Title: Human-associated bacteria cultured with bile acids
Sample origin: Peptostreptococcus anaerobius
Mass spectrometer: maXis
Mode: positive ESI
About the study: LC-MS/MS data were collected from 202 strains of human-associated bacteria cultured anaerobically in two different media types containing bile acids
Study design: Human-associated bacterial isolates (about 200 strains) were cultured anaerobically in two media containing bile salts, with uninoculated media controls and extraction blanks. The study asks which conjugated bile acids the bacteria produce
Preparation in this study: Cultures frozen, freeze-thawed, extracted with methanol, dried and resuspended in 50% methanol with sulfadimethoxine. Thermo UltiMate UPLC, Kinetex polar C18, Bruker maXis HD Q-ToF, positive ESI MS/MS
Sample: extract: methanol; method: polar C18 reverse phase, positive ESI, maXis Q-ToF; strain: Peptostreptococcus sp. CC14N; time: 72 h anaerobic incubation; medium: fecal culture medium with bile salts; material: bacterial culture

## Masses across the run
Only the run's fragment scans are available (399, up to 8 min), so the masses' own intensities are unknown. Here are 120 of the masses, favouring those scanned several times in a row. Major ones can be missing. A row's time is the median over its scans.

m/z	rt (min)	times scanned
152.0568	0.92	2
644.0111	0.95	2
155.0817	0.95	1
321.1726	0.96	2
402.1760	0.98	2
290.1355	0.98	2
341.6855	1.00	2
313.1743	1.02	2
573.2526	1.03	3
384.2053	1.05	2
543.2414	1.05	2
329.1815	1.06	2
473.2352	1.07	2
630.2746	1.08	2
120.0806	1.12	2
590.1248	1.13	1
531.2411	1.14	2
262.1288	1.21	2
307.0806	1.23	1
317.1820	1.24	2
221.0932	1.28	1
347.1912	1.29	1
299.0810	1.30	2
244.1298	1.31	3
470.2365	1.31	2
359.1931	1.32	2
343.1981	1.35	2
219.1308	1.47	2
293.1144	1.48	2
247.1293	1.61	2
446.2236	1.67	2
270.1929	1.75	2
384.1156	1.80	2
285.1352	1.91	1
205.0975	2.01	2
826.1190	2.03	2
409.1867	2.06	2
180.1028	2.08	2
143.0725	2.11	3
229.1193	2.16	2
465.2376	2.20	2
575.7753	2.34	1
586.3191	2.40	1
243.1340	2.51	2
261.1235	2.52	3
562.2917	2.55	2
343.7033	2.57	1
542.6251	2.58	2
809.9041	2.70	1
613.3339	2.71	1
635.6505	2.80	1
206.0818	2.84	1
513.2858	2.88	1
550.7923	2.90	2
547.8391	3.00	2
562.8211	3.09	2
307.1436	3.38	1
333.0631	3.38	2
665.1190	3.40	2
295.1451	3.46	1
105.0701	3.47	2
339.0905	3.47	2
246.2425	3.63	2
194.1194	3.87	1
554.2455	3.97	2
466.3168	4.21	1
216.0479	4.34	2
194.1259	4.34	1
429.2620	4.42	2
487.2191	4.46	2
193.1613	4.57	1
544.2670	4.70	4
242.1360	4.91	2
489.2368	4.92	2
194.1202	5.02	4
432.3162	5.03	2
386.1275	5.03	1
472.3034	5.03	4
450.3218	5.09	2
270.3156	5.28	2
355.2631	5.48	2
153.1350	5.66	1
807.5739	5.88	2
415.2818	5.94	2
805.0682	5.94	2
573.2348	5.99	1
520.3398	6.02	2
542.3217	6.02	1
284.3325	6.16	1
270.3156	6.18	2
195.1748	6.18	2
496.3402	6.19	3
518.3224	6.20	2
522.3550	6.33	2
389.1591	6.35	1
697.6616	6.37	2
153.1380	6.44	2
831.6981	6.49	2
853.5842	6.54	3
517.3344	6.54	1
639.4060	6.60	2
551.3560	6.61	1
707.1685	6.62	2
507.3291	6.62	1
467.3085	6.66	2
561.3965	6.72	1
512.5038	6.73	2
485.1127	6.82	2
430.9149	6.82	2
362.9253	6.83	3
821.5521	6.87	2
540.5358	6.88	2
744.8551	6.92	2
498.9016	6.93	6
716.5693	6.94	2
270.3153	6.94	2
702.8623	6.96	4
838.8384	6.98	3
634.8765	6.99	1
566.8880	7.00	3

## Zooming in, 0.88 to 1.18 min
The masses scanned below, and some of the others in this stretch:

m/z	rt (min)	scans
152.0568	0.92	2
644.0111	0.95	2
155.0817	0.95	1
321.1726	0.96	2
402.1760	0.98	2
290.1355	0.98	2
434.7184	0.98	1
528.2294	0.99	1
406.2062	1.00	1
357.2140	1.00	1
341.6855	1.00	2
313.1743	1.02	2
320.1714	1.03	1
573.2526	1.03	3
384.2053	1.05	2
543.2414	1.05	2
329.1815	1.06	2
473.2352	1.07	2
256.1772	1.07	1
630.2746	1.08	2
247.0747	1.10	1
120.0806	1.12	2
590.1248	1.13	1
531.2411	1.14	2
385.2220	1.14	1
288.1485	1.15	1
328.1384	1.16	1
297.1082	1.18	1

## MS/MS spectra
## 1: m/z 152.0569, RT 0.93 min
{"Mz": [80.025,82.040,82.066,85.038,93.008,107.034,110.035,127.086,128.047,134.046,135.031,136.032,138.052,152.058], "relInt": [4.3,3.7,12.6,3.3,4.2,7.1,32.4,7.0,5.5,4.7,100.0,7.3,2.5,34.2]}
Ion formula C5H6N5O+; adduct and structure open. Confidence 1.00. Likely class: Imidazopyrimidines.
Assigned peaks:
- 152.058 = precursor
- 135.031 = C5H3N4O+ (NH3 lost)
- 134.046 = C5H4N5+ (H2O lost)
- 110.035 = C4H4N3O+ (CH2N2 lost)
- 93.008 = C4HN2O+ (CH5N3 lost)
- 80.025 = C3H2N3+ (C2H4N2O lost)

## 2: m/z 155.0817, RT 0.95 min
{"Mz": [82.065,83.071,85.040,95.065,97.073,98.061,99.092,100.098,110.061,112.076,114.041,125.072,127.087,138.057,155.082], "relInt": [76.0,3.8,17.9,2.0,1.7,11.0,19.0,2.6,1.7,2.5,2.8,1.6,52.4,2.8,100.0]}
[M+H]+ of C7H10N2O2; probably Cyclo-prolylglycine, O=C1NCC(=O)N2CCCC12 or a near isomer. Confidence 0.81. Likely class: Carboxylic acids and derivatives.
Assigned peaks:
- 155.082 = precursor
- 127.087 = C6H11N2O+ (CO lost)
- 99.092 = C5H11N2+ (C2O2 lost)
- 98.061 = C5H8NO+ (C2H3NO lost)
- 85.040 = C3H5N2O+ (C4H6O lost)
- 82.065 = C5H8N+ (C2H3NO2 lost)

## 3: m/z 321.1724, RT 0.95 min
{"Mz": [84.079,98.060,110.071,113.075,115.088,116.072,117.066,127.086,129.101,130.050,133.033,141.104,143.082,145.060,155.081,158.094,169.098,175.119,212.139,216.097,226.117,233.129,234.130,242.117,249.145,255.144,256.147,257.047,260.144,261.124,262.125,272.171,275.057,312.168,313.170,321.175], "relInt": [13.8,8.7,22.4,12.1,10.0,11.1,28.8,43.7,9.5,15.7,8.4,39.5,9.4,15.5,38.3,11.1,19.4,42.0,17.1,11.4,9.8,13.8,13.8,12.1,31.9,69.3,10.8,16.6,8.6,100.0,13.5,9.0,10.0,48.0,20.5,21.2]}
By mass alone: 117.066 C4H9N2O2+, 110.071 C5H8N3+. Possible markers: 110.071 (histidine immonium). Formula: undetermined. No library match.

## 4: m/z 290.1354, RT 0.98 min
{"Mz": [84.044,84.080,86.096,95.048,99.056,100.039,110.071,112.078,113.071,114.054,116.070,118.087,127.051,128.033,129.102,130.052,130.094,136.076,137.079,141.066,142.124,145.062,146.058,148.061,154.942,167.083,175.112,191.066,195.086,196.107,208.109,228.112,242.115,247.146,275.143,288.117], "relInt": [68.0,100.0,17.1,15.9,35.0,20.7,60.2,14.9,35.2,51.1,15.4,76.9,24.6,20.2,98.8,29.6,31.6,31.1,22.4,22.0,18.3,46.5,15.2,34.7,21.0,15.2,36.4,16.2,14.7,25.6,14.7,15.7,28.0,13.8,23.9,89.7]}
Tentative composition C11H20N3O6+. This scan alone may not settle the call. Confidence 0.82.
Assigned peaks:
- 242.115 = C10H16N3O4+ (CH4O2 lost)
- 228.112 = C10H16N2O4+•
- 208.109 = C10H14N3O2+
- 191.066 = C6H11N2O5+ (C5H9NO lost)
- 148.061 = C5H10NO4+
- 145.062 = C5H9N2O3+
- 142.124 = C8H16NO+
- 141.066 = C6H9N2O2+
- 136.076 = C8H10NO+
- 130.052 = C8H6N2+•
- 129.102 = C6H13N2O+
- 127.051 = C5H7N2O2+
- 118.087 = C5H12NO2+
- 116.070 = C5H10NO2+
- 113.071 = C5H9N2O+
- 110.071 = C5H8N3+
- 100.039 = C4H6NO2+
- 99.056 = C4H7N2O+
- 95.048 = C4H5N3+•
- 86.096 = C5H12N+
- 84.080 = C5H10N+
- 84.044 = C4H6NO+

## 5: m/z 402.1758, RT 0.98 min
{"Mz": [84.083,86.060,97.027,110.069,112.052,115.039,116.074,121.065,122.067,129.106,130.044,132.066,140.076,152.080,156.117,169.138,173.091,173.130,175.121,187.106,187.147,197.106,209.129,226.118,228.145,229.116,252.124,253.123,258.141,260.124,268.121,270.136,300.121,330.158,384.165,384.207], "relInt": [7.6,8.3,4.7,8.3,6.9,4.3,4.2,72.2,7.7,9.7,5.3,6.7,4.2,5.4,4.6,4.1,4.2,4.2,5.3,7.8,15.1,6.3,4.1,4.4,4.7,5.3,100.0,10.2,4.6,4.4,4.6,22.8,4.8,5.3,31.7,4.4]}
Tentative composition C18H28NO9+. Confidence 0.79.
Assigned peaks:
- 384.165 = C18H26NO8+ (H2O lost)
- 253.123 = C17H17O2+
- 252.124 = C13H18NO4+
- 132.066 = C5H10NO3+
- 121.065 = C8H9O+
- 115.039 = C5H7O3+
- 86.060 = C4H8NO+

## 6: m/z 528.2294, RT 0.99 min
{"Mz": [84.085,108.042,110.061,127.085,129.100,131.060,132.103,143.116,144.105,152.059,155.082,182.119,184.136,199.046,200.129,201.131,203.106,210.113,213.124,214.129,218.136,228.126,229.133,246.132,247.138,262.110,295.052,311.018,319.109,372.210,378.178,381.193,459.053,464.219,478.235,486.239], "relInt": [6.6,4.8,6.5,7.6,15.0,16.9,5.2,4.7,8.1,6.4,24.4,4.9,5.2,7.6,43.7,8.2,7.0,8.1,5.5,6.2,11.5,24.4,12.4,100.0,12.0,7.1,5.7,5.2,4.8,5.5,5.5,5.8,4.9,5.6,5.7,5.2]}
Ion formula C21H38NO14+; adduct and structure open. This scan alone may not settle the call.

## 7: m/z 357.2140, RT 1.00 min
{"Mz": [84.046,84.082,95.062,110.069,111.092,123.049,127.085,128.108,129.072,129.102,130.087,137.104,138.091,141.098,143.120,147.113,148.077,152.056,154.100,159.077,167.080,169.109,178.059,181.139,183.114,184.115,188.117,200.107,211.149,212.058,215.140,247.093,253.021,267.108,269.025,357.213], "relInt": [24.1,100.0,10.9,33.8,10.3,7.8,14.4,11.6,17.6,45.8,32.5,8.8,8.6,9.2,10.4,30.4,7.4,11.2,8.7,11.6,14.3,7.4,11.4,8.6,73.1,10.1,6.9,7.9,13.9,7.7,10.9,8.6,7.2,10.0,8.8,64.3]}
Tentative composition C16H29N4O5+. Confidence 0.54.
Assigned peaks:
- 357.213 = precursor
- 215.140 = C10H19N2O3+
- 200.107 = C13H14NO+
- 183.114 = C9H15N2O2+
- 169.109 = C7H13N4O+
- 159.077 = C6H11N2O3+
- 152.056 = C4H10NO5+
- 147.113 = C6H15N2O2+
- 138.091 = C8H12NO+
- 130.087 = C6H12NO2+
- 129.102 = C6H13N2O+
- 128.108 = C7H14NO+
- 111.092 = C6H11N2+
- 84.082 = C5H10N+

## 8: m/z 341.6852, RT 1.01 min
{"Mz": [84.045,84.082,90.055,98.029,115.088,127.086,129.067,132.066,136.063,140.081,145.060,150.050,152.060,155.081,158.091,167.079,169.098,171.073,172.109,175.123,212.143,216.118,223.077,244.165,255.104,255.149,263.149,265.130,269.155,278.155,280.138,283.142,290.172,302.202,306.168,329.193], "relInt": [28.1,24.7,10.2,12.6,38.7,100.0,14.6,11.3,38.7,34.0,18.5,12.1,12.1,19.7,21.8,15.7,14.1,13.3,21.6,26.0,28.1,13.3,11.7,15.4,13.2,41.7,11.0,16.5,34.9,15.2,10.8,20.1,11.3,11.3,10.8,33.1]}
By mass alone: 132.066 C5H10NO3+, 90.055 C3H8NO2+, 84.082 C5H10N+, 84.045 C4H6NO+. Possible markers: 84.082 (lysine or pipecolate immonium), 84.045 (glutamate or glutamine fragment). Formula: undetermined. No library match.

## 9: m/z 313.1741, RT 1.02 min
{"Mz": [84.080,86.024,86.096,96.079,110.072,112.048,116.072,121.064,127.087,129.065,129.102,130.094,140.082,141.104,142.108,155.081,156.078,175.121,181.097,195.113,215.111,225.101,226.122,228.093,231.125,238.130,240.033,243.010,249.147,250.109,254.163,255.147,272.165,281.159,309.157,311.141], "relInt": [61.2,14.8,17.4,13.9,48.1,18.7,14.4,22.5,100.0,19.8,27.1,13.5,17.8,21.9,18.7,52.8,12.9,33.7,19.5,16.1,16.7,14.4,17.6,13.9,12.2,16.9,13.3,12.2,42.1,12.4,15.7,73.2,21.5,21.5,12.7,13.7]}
By mass alone: 142.108 C5H12N5+, 140.082 C6H10N3O+, 86.096 C5H12N+, 86.024 C3H4NO2+. Possible markers: 86.096 (leucine or isoleucine immonium). Formula: undetermined. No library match.

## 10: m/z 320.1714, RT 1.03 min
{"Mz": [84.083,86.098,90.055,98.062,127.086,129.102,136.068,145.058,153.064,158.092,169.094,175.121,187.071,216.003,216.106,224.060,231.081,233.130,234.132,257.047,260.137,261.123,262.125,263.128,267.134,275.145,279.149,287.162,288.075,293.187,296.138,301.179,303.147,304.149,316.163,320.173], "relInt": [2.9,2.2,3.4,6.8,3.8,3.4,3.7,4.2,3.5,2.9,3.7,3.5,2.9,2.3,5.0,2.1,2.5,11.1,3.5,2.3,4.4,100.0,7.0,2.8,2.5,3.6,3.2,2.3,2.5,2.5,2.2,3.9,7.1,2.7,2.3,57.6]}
Tentative composition C15H22N5O3+. This scan alone may not settle the call. Confidence 0.73.
Chance of each structure:
- N=C(N)NCCCC1NC(=O)C(Cc2ccc(O)cc2)NC1=O as [M+H]+ 0.25
- Kyotorphin, N=C(N)NCCCC(NC(=O)C(N)Cc1ccc(O)cc1)C(=O)O as [M+H-H2O]+ 0.06
- other 0.69
Assigned peaks:
- 320.173 = precursor
- 303.147 = C15H19N4O3+ (NH3 lost)
- 261.123 = C14H17N2O3+ (CH5N3 lost)

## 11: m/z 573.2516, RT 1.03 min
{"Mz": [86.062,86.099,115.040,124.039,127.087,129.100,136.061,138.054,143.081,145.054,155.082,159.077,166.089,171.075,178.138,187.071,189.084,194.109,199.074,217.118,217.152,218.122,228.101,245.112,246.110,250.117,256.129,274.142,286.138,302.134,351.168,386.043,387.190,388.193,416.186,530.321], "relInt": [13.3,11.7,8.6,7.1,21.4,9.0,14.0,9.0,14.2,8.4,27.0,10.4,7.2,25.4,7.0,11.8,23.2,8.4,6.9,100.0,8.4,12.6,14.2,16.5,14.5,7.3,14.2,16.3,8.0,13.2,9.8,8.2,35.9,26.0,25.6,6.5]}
C23H37N6O11+; most likely C23H36N6O11 as [M+H]+. No structure assigned. Confidence 0.89. Likely class: Carboxylic acids and derivatives. This scan alone may not settle the call.
Chance of each structure for C23H36N6O11 [M+H]+:
- CC(O)C(NC(=O)C1CCCN1C(=O)CNC(=O)C1CC(O)CN1C(=O)C(CCC(=O)O)NC(=O)CN)C(=O)O (in silico) 0.13
- other 0.87
Assigned peaks:
- 388.193 = C13H30N3O10+
- 351.168 = C16H23N4O5+
- 246.110 = C9H16N3O5+
- 245.112 = C8H15N5O4+•
- 228.101 = C12H12N4O+•
- 217.118 = C9H17N2O4+
- 187.071 = C5H9N5O3+•
- 171.075 = C5H9N5O2+•
- 159.077 = C6H11N2O3+
- 155.082 = C7H11N2O2+
- 138.054 = C7H8NO2+
- 127.087 = C6H11N2O+
- 124.039 = C6H6NO2+
- 115.040 = C5H7O3+

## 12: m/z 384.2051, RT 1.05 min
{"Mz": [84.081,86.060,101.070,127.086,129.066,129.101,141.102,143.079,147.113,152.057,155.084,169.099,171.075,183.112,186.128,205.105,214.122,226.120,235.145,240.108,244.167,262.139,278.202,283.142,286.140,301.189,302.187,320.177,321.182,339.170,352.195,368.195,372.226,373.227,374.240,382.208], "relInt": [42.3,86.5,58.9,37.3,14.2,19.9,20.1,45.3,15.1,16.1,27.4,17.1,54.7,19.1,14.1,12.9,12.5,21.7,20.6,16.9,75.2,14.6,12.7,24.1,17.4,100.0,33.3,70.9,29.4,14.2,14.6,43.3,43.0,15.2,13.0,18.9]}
By mass alone: 147.113 C6H15N2O2+, 129.066 C5H9N2O2+, 101.070 C4H9N2O+, 86.060 C4H8NO+, 84.081 C5H10N+. Possible markers: 84.081 (lysine or pipecolate immonium). Formula: undetermined. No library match.

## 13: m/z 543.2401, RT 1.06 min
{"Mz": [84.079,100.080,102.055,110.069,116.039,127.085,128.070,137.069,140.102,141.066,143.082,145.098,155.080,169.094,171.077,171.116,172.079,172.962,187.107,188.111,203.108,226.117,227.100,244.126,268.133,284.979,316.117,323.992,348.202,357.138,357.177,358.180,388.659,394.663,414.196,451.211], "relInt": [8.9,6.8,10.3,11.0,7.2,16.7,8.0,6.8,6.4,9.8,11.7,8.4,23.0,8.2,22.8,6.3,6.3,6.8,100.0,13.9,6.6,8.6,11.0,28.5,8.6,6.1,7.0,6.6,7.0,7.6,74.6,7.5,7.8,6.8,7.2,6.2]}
C22H35N6O10+; most likely C22H34N6O10 as [M+H]+. No structure assigned. This scan alone may not settle the call. Confidence 0.85.
Assigned peaks:
- 357.138 = C9H21N6O9+
- 316.117 = C17H18NO5+
- 268.133 = C17H18NO2+
- 244.126 = C5H18N5O6+
- 171.116 = C13H15+
- 171.077 = C7H11N2O3+
- 155.080 = C5H9N5O+•
- 145.098 = C6H13N2O2+
- 143.082 = C6H11N2O2+
- 141.066 = C6H9N2O2+
- 128.070 = C6H10NO2+
- 102.055 = C4H8NO2+

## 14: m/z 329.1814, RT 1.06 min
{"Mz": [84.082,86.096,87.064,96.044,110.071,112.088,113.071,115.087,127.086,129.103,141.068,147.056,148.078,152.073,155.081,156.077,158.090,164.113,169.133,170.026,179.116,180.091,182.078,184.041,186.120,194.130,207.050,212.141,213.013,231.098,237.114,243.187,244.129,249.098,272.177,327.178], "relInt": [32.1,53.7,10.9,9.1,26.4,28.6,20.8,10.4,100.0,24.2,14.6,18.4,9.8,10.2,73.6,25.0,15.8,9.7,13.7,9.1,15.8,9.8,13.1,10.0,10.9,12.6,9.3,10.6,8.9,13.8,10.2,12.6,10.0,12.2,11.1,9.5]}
C14H25N4O5+; most likely C14H24N4O5 as [M+H]+. No structure assigned. This scan alone may not settle the call. Confidence 0.84.
Chance of each structure for C14H24N4O5 [M+H]+:
- CC(C)C(NC(=O)C1CCCN1C(=O)CN)C(=O)NCC(=O)O (in silico) 0.14
- other 0.86
Assigned peaks:
- 249.098 = C11H13N4O3+
- 244.129 = C10H18N3O4+ (C4H7NO lost)
- 231.098 = C9H15N2O5+ (C5H10N2 lost)
- 194.130 = C10H16N3O+
- 182.078 = C4H12N3O5+
- 156.077 = C6H10N3O2+
- 155.081 = C7H11N2O2+
- 147.056 = C8H7N2O+
- 129.103 = C6H13N2O+
- 115.087 = C5H11N2O+
- 113.071 = C5H9N2O+
- 112.088 = C5H10N3+
- 110.071 = C5H8N3+
- 96.044 = C5H6NO+
- 86.096 = C5H12N+
- 84.082 = C5H10N+

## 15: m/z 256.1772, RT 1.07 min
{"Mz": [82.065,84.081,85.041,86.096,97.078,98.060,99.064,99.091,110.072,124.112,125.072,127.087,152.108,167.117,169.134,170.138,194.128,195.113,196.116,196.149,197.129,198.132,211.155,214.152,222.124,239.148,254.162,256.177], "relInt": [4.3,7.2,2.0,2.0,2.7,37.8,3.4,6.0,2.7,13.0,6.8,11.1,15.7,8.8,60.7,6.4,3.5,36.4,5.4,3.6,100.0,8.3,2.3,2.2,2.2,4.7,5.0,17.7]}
C11H22N5O2+; most likely C11H21N5O2 as [M+H]+. No structure assigned. Confidence 0.97. Likely class: Carboxylic acids and derivatives.
Chance of each structure for C11H21N5O2 [M+H]+:
- CC(C)C1NC(=O)C(CCCNC(=N)N)NC1=O (in silico) 0.17
- other 0.83
Assigned peaks:
- 256.177 = precursor
- 197.129 = C10H17N2O2+ (CH5N3 lost)
- 195.113 = C10H15N2O2+ (CH7N3 lost)
- 169.134 = C9H17N2O+ (C2H5N3O lost)
- 167.117 = C9H15N2O+ (C2H7N3O lost)
- 152.108 = C9H14NO+
- 127.087 = C6H11N2O+
- 125.072 = C6H9N2O+
- 124.112 = C8H14N+
- 99.091 = C5H11N2+
- 98.060 = C5H8NO+
- 84.081 = C5H10N+
- 82.065 = C5H8N+

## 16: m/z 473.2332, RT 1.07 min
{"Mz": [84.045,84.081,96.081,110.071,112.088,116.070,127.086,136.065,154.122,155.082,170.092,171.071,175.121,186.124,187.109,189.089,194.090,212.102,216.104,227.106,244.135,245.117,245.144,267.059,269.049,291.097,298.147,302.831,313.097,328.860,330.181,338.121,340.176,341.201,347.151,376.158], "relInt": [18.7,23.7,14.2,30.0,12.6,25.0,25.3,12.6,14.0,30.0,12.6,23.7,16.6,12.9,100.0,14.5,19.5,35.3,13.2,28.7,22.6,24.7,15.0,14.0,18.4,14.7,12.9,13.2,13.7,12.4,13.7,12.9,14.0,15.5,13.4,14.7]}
By mass alone: 155.082 C7H11N2O2+, 116.070 C5H10NO2+, 110.071 C5H8N3+, 96.081 C6H10N+, 84.081 C5H10N+. Possible markers: 110.071 (histidine immonium), 84.081 (lysine or pipecolate immonium). Formula: undetermined. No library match.

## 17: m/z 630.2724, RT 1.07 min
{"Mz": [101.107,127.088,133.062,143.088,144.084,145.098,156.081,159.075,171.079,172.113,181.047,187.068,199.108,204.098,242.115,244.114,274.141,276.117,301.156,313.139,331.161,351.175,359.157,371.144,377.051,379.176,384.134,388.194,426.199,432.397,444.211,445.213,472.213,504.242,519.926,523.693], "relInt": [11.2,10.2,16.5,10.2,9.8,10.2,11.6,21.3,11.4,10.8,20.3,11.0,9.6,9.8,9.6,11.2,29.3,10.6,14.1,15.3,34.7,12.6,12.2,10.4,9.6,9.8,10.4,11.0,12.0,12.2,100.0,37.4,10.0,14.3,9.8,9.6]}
C25H40N7O12+; most likely C25H39N7O12 as [M+H]+. No structure assigned. This scan alone may not settle the call. Confidence 0.81.
Chance of each structure for C25H39N7O12 [M+H]+:
- CC(O)C(NC(=O)C1CCCN1C(=O)CNC(=O)C1CC(O)CN1C(=O)C(CCC(=O)O)NC(=O)CN)C(=O)NCC(=O)O (in silico) 0.11
- other 0.89
Assigned peaks:
- 504.242 = C19H34N7O9+
- 379.176 = C20H27O7+
- 313.139 = C14H21N2O6+
- 301.156 = C17H21N2O3+
- 276.117 = C8H16N6O5+•
- 244.114 = C6H18N3O7+
- 204.098 = C7H14N3O4+
- 199.108 = C9H15N2O3+
- 172.113 = C12H14N+
- 171.079 = C10H9N3+•
- 156.081 = C11H10N+
- 145.098 = C6H13N2O2+
- 101.107 = C5H13N2+

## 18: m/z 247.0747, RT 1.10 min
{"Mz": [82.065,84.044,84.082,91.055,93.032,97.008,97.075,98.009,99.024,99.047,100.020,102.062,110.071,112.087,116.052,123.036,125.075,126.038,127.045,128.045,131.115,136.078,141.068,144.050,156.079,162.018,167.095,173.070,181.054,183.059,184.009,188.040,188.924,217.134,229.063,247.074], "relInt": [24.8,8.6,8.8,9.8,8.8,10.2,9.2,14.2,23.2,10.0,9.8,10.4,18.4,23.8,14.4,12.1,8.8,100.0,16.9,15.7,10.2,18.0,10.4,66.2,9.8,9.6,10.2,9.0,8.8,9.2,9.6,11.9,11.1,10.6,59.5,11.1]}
Tentative composition C9H15N2O4S+. This scan alone may not settle the call.

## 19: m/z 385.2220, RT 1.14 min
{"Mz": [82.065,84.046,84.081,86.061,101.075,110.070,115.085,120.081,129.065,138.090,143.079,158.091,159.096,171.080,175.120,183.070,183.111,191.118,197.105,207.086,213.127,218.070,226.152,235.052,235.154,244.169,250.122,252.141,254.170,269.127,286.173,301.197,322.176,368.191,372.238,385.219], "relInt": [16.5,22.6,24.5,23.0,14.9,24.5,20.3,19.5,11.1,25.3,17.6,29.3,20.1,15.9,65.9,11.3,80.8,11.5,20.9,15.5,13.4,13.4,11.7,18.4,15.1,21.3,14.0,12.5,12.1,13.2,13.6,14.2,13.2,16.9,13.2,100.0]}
By mass alone: 120.081 C8H10N+, 86.061 C4H8NO+, 84.081 C5H10N+, 82.065 C5H8N+. Possible markers: 120.081 (phenylalanine immonium), 84.081 (lysine or pipecolate immonium). Formula: undetermined. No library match.

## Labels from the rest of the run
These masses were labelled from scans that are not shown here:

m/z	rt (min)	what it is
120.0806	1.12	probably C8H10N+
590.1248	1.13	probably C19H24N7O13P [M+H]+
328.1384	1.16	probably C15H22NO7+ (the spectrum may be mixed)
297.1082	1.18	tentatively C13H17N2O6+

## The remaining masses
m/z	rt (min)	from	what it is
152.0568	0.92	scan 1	C5H6N5O+
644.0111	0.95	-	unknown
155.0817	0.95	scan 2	likely Cyclo-prolylglycine or an isomer, C7H10N2O2 [M+H]+
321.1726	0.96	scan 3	unknown
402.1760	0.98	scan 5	tentatively C18H28NO9+
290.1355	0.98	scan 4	tentatively C11H20N3O6+
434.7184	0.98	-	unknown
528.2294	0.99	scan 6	probably C21H38NO14+
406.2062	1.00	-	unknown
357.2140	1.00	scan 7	tentatively C16H29N4O5+
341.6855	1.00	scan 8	unknown
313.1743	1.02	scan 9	unknown
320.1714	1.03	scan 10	tentatively C15H22N5O3+
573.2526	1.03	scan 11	probably C23H36N6O11 [M+H]+
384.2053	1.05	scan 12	unknown
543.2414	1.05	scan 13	probably C22H34N6O10 [M+H]+
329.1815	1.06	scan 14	probably C14H24N4O5 [M+H]+
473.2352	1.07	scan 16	unknown
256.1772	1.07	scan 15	probably C11H21N5O2 [M+H]+
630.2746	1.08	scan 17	probably C25H39N7O12 [M+H]+
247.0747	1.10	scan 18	tentatively C9H15N2O4S+
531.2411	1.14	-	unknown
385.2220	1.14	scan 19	unknown
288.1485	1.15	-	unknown